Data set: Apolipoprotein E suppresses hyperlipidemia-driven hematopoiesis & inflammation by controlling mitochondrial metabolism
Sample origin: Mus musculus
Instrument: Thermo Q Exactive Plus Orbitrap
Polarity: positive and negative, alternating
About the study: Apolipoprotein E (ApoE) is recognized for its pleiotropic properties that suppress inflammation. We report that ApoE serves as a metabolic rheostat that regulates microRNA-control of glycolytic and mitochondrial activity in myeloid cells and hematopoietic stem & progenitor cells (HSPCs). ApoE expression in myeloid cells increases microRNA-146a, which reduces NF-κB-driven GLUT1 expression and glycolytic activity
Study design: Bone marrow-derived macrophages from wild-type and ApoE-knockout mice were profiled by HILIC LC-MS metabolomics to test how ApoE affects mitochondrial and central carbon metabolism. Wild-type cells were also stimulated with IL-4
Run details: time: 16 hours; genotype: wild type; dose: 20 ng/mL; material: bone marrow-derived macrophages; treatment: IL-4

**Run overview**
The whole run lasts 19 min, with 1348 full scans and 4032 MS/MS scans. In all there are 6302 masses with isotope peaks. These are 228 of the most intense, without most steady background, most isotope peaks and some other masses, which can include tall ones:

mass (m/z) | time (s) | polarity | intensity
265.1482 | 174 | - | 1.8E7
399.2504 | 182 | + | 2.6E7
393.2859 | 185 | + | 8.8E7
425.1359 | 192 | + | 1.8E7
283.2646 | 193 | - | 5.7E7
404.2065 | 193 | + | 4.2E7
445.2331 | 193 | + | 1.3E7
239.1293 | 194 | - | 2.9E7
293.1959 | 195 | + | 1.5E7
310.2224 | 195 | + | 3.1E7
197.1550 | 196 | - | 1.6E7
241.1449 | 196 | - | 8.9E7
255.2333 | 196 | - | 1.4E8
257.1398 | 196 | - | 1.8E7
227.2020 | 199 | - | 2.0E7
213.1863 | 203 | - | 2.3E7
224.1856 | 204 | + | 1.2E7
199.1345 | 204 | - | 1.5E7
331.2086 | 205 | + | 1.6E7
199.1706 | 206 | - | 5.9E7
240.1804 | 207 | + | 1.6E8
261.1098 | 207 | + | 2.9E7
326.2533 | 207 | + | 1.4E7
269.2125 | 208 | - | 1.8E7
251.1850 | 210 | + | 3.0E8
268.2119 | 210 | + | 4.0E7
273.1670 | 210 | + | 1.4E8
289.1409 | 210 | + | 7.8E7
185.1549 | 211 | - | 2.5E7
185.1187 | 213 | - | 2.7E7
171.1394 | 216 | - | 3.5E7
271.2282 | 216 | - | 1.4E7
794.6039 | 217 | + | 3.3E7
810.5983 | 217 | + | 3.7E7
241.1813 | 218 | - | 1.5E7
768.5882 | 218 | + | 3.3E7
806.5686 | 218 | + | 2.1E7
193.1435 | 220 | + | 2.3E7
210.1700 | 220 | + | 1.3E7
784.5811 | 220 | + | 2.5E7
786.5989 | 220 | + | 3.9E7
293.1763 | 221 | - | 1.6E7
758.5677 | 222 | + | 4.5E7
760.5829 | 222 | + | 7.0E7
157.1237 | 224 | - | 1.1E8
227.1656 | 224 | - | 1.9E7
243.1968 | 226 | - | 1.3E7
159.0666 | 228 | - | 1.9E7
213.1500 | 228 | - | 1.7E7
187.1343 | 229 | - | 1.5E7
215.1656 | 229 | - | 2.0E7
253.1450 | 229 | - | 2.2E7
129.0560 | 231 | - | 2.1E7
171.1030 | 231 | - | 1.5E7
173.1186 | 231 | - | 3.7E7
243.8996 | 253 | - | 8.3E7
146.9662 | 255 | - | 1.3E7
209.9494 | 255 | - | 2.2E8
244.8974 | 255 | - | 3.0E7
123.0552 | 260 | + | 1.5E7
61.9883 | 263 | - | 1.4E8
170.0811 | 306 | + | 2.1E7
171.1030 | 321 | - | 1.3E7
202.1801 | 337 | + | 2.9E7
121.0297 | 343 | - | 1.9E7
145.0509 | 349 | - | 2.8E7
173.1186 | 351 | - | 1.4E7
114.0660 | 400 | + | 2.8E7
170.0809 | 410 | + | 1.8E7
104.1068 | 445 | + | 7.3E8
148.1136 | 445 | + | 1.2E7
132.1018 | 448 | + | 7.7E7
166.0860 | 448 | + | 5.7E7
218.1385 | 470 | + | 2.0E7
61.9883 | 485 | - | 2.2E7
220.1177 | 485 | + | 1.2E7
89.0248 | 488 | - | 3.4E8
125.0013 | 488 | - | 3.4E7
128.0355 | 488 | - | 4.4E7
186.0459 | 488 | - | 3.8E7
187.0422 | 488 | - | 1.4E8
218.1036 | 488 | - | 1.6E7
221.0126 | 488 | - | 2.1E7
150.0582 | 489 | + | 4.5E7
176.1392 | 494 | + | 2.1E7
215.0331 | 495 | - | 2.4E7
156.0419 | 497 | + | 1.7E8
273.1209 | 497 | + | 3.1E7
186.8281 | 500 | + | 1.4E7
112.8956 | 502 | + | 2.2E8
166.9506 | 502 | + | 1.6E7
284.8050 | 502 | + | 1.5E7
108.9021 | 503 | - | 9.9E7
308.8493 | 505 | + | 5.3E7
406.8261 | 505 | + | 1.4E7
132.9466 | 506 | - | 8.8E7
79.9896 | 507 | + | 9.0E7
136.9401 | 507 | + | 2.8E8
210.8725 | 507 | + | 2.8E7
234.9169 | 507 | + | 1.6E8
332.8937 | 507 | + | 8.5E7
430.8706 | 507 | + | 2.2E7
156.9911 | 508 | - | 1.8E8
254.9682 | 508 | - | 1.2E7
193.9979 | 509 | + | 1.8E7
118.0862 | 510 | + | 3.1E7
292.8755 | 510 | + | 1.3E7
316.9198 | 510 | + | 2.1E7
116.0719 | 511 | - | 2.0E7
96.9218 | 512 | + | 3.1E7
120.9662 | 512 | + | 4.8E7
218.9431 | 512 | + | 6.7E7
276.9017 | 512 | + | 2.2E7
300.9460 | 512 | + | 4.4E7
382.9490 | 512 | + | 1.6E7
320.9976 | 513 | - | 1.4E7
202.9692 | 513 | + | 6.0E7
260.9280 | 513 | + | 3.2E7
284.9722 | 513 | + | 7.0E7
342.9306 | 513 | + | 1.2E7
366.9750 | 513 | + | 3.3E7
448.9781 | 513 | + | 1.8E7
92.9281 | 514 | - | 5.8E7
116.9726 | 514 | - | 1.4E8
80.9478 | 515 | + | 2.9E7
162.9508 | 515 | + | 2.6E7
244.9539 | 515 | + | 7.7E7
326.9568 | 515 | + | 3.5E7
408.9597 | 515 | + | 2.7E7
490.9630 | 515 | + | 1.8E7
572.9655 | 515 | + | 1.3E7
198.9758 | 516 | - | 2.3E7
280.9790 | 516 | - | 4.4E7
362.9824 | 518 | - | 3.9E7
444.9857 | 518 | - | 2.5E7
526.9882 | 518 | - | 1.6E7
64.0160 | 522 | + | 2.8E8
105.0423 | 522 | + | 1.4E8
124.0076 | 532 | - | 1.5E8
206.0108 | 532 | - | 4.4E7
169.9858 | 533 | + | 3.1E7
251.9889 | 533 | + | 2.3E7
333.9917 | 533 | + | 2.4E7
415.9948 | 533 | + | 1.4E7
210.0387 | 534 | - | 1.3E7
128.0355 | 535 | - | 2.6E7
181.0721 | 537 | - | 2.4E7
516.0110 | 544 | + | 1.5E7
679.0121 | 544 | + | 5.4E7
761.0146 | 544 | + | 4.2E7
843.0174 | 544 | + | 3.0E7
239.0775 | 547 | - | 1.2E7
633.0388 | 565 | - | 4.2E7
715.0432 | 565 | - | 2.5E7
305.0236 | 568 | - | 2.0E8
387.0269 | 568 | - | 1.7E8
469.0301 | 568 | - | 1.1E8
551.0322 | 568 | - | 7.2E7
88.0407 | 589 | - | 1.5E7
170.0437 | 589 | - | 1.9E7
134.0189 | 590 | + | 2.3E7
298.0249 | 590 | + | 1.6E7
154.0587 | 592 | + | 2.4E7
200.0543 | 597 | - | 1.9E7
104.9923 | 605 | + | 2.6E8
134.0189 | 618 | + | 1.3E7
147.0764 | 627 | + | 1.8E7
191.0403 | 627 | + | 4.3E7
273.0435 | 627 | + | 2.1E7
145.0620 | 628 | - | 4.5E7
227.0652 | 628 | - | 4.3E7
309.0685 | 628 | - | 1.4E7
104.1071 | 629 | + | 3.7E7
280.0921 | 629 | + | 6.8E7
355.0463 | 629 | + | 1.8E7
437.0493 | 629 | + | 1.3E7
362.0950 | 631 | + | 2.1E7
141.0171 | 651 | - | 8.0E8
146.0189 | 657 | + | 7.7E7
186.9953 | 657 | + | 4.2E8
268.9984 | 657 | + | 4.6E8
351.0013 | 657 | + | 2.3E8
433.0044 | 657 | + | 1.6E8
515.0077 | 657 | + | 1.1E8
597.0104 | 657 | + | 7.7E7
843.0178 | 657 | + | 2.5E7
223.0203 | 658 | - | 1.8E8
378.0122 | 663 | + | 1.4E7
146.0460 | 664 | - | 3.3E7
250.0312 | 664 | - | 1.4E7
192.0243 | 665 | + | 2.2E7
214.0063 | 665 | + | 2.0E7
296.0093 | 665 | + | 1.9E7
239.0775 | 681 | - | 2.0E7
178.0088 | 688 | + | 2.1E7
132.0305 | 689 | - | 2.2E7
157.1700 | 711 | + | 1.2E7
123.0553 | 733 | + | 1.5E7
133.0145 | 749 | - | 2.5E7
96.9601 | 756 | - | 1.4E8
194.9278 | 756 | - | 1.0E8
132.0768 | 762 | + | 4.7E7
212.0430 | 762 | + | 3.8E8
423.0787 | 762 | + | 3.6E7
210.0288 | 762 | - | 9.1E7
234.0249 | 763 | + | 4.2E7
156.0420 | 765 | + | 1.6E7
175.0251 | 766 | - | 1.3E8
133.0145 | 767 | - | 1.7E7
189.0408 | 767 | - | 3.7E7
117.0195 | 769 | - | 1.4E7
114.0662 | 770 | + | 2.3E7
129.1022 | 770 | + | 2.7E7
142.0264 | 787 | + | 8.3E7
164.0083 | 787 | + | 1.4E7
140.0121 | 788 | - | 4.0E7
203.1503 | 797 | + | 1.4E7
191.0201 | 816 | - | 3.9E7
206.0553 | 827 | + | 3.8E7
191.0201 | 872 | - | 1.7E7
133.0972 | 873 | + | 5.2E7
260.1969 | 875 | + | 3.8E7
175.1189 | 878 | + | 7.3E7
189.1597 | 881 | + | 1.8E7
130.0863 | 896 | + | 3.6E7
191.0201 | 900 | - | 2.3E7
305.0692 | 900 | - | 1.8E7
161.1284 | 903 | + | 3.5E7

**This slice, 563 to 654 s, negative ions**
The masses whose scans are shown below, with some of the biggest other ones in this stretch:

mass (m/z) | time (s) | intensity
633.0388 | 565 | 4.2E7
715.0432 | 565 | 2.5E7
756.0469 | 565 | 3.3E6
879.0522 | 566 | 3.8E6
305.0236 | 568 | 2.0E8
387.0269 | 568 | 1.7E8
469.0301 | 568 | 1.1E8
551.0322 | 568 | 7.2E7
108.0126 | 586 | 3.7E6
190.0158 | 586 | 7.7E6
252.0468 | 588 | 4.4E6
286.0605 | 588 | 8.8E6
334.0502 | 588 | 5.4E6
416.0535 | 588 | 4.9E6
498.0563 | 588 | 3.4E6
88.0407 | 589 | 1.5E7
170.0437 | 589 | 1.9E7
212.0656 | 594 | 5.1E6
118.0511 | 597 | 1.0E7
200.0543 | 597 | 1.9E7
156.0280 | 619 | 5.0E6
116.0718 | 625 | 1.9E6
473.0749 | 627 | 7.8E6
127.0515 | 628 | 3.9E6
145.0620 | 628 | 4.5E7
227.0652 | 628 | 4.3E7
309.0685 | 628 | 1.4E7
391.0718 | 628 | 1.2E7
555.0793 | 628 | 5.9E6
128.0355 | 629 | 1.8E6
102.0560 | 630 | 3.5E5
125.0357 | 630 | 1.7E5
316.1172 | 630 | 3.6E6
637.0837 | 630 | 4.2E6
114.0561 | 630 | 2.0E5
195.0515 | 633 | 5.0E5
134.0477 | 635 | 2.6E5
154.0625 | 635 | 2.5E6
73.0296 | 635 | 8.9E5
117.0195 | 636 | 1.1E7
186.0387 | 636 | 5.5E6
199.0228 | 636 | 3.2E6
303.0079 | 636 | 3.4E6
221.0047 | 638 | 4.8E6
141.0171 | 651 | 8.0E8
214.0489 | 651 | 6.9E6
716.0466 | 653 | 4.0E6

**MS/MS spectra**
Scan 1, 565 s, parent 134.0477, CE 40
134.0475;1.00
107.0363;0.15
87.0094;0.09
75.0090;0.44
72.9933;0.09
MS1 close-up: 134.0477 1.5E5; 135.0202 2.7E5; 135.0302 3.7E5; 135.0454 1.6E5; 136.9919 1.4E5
Ion formula C5H4N5-; adduct and structure open. This scan alone may not settle the call.

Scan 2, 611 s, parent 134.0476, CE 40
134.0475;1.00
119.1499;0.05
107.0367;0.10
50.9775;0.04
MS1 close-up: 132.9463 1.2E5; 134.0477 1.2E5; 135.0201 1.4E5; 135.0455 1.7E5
Ion formula C5H4N5-; adduct and structure open. Estimated probability 1.00.

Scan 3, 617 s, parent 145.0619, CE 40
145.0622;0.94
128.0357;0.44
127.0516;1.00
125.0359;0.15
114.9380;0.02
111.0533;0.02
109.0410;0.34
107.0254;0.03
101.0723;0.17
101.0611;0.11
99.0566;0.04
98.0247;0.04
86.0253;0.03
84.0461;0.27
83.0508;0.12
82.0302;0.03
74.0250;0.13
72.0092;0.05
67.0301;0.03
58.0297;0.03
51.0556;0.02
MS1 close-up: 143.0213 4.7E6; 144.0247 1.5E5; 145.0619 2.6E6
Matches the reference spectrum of Glutamine. Formula C5H10N2O3, ion [M-H]-, structure N=C(O)CCC(N)C(=O)O. The isomer Ala-gly (CC(N)C(=O)NCC(=O)O) fits about as well.

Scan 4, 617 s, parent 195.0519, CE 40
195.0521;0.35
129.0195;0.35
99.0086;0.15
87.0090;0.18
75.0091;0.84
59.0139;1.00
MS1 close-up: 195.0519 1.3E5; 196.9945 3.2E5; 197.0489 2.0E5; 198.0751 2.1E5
Formula C6H12O7, ion [M-H]-. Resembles Gluconic acid (O=C(O)C(O)C(O)C(O)C(O)CO) but not peak for peak; possibly an isomer.

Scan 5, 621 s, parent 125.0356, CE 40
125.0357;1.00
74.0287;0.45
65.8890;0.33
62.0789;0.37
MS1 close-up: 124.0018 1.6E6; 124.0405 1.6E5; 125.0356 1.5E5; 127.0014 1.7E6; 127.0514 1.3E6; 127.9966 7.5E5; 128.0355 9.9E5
Tentative composition C5H5N2O2-. Much of the strong signal is not assigned to this ion.

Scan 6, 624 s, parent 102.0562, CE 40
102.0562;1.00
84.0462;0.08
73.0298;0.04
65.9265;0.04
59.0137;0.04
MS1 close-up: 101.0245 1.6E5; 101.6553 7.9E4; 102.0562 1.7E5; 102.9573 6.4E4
Assigned product ions: 84.0462 C4H6NO-, 73.0298 C3H5O2-, 59.0137 C2H3O2-. C4H8NO2-; most likely C4H9NO2 as [M-H]-. No structure assigned. Estimated probability 0.90.
Ranked candidates for C4H9NO2 [M-H]-: Dimethylglycine, CN(C)CC(=O)O 0.07; 1-[hydroxy(methyl)amino]propan-2-one, CC(=O)CN(C)O 0.05; none of these 0.88

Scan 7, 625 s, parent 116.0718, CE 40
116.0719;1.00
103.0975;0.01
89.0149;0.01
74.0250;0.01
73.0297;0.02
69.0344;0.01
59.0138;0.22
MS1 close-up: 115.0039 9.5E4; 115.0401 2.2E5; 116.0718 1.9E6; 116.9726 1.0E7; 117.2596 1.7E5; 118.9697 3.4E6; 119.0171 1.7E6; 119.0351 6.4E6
Assigned product ions: 73.0297 C3H5O2-, 59.0138 C2H3O2-. Ion formula C5H10NO2-; adduct and structure open. Estimated probability 1.00.

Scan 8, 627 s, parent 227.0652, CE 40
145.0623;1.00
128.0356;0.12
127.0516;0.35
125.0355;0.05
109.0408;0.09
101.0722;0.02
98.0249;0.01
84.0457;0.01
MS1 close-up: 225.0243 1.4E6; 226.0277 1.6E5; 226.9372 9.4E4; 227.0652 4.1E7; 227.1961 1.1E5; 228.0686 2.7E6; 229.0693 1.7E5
Elutes with scan 3, and the two masses fit one molecule, C5H10N2O3, as [M-H]- there and [M-H+CH3COONa]- here. From this scan alone: By mass alone: 128.0356 C5H6NO3-, 127.0516 C5H7N2O2-.

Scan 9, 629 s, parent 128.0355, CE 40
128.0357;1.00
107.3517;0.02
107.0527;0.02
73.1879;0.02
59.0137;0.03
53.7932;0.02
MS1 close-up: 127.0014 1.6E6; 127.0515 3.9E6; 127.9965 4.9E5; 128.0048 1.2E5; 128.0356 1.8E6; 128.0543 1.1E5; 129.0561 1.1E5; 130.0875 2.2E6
Ion formula C5H6NO3-; adduct and structure open.

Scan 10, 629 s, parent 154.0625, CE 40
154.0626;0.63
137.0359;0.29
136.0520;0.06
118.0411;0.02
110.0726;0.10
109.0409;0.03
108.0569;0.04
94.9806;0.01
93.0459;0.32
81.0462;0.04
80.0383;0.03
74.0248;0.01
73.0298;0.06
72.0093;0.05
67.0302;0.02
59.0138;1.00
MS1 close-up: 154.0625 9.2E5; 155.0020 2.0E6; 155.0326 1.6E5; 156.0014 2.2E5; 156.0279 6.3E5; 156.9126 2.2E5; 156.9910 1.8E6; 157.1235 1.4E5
Ion formula C6H8N3O2-; adduct and structure open. Estimated probability 1.00. Likely class: Carboxylic acids and derivatives.

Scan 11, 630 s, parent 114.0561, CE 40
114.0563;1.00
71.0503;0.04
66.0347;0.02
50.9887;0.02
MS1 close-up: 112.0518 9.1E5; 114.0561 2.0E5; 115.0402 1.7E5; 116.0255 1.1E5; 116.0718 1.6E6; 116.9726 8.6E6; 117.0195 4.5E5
C5H8NO2-; most likely C5H9NO2 as [M-H]-. No structure assigned. Estimated probability 0.73.

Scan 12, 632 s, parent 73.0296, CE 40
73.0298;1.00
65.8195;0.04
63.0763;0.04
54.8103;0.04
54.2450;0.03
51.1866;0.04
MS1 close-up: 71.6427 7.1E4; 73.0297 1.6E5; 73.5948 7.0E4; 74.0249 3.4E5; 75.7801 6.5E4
Ion formula C3H5O2-; adduct and structure open. May be an in-source fragment.

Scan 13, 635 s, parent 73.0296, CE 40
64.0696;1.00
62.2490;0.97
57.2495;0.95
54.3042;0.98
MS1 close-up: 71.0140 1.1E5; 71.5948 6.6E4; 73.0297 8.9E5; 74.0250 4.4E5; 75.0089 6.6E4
Ion formula C3H5O2-; adduct and structure open. May be an in-source fragment. Much of the strong signal is not assigned to this ion.

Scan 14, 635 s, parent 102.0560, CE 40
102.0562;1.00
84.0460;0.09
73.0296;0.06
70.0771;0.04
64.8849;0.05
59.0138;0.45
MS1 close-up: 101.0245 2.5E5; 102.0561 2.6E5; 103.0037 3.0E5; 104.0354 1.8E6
Tentatively gamma-Aminobutyric acid, NCCCC(=O)O (C4H9NO2, [M-H]-). Estimated probability 0.55.
Ranked candidates for C4H9NO2 [M-H]-: gamma-Aminobutyric acid, NCCCC(=O)O 0.55; none of these 0.45

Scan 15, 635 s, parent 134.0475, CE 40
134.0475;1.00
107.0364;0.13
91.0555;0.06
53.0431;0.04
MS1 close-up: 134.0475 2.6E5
Ion formula C5H4N5-; adduct and structure open. Estimated probability 1.00.

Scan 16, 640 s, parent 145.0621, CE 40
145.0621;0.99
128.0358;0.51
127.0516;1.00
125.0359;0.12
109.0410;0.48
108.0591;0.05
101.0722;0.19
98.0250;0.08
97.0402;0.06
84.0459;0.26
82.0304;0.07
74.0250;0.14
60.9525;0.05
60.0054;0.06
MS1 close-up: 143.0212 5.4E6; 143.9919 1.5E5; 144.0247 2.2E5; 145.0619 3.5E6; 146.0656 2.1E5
Level 2: Glutamine | C5H10N2O3 | [M-H]- | OC(=N)CCC(N)C(=O)O Ambiguous: Ala-gly (CC(N)C(=O)NCC(=O)O) fits too.

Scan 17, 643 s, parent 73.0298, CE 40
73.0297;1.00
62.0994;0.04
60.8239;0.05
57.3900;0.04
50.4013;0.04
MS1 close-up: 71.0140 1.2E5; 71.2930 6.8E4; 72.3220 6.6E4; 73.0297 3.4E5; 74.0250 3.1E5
Tentative composition C3H5O2-. May be an in-source fragment.

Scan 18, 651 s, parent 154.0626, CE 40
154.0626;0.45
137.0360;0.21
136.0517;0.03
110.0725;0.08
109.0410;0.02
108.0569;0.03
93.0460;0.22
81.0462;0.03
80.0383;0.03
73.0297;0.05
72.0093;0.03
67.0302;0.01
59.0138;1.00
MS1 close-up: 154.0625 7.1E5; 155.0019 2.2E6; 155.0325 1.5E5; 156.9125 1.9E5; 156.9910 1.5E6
Ion formula C6H8N3O2-; adduct and structure open. Estimated probability 1.00.

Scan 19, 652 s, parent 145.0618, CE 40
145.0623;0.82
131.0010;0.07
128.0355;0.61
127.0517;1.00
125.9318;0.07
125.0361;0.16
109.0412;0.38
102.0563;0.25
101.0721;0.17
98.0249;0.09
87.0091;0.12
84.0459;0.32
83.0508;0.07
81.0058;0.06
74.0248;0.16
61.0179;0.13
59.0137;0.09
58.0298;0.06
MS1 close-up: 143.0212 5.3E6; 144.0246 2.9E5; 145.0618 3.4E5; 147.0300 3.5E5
Peaks explained: 128.0355 C5H6NO3-, 127.0517 C5H7N2O2-, 109.0412 C5H5N2O-, 102.0563 C4H8NO2-, 101.0721 C4H9N2O-, 84.0459 C4H6NO-. Level 2: Glutamine | C5H10N2O3 | [M-H]- | C(CC(N)C(=O)O)C(=N)O The isomer Ala-gly (CC(N)C(=O)NCC(=O)O) fits about as well.

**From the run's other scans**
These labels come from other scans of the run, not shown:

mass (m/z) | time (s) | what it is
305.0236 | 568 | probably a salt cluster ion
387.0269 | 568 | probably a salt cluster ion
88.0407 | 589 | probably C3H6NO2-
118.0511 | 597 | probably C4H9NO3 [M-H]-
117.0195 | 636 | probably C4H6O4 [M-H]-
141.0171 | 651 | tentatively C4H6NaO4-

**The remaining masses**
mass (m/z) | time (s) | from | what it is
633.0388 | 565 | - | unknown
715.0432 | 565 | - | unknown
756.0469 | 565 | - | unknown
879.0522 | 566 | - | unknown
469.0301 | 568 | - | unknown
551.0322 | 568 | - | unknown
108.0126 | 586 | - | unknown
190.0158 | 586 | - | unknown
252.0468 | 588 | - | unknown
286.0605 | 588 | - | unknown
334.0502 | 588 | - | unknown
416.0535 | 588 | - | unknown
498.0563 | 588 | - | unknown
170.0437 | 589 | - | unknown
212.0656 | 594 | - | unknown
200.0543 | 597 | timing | probably [M-H+CH3COONa]- of the molecule that gives 118.0511 (C4H9NO3)
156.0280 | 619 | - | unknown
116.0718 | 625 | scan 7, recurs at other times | C5H10NO2- (perhaps background, or a peak's tail)
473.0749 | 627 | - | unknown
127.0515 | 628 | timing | probably [M-H-H2O]- of the molecule that gives 145.0620 (putatively Glutamine or an isomer)
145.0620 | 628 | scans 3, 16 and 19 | putatively Glutamine or an isomer, C5H10N2O3 [M-H]-
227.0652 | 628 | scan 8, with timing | probably [M-H+CH3COONa]- of the molecule that gives 145.0620 (putatively Glutamine or an isomer)
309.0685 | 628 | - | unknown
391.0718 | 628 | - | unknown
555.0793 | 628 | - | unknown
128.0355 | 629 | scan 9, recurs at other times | probably C5H6NO3- (perhaps background, or a peak's tail)
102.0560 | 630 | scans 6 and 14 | tentatively gamma-Aminobutyric acid, C4H9NO2 [M-H]-
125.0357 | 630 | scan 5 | tentatively C5H5N2O2- (the spectrum may be mixed)
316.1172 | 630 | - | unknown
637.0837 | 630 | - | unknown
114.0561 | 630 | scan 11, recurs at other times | probably C5H9NO2 [M-H]- (perhaps background, or a peak's tail)
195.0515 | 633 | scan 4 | tentatively Gluconic acid or an isomer, C6H12O7 [M-H]-
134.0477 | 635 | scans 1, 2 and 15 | probably C5H4N5-
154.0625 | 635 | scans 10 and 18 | C6H8N3O2-
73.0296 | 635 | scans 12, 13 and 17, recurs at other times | probably C3H5O2- (perhaps background, or a peak's tail)
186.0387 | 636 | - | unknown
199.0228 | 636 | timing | probably [M-H+CH3COONa]- of the molecule that gives 117.0195 (C4H6O4)
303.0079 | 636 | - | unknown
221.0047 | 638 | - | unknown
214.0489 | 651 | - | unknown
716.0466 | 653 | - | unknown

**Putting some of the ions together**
- At 597 s, 2 masses probably come from one molecule, C4H9NO3: 118.0511 [M-H]- and 200.0543 [M-H+CH3COONa]-.
- At 628 s, 3 masses probably come from one molecule, putatively Glutamine or an isomer (C5H10N2O3): 145.0620 [M-H]-, 227.0652 [M-H+CH3COONa]- and 127.0515 [M-H-H2O]-.
- At 636 s, 2 masses probably come from one molecule, C4H6O4: 117.0195 [M-H]- and 199.0228 [M-H+CH3COONa]-.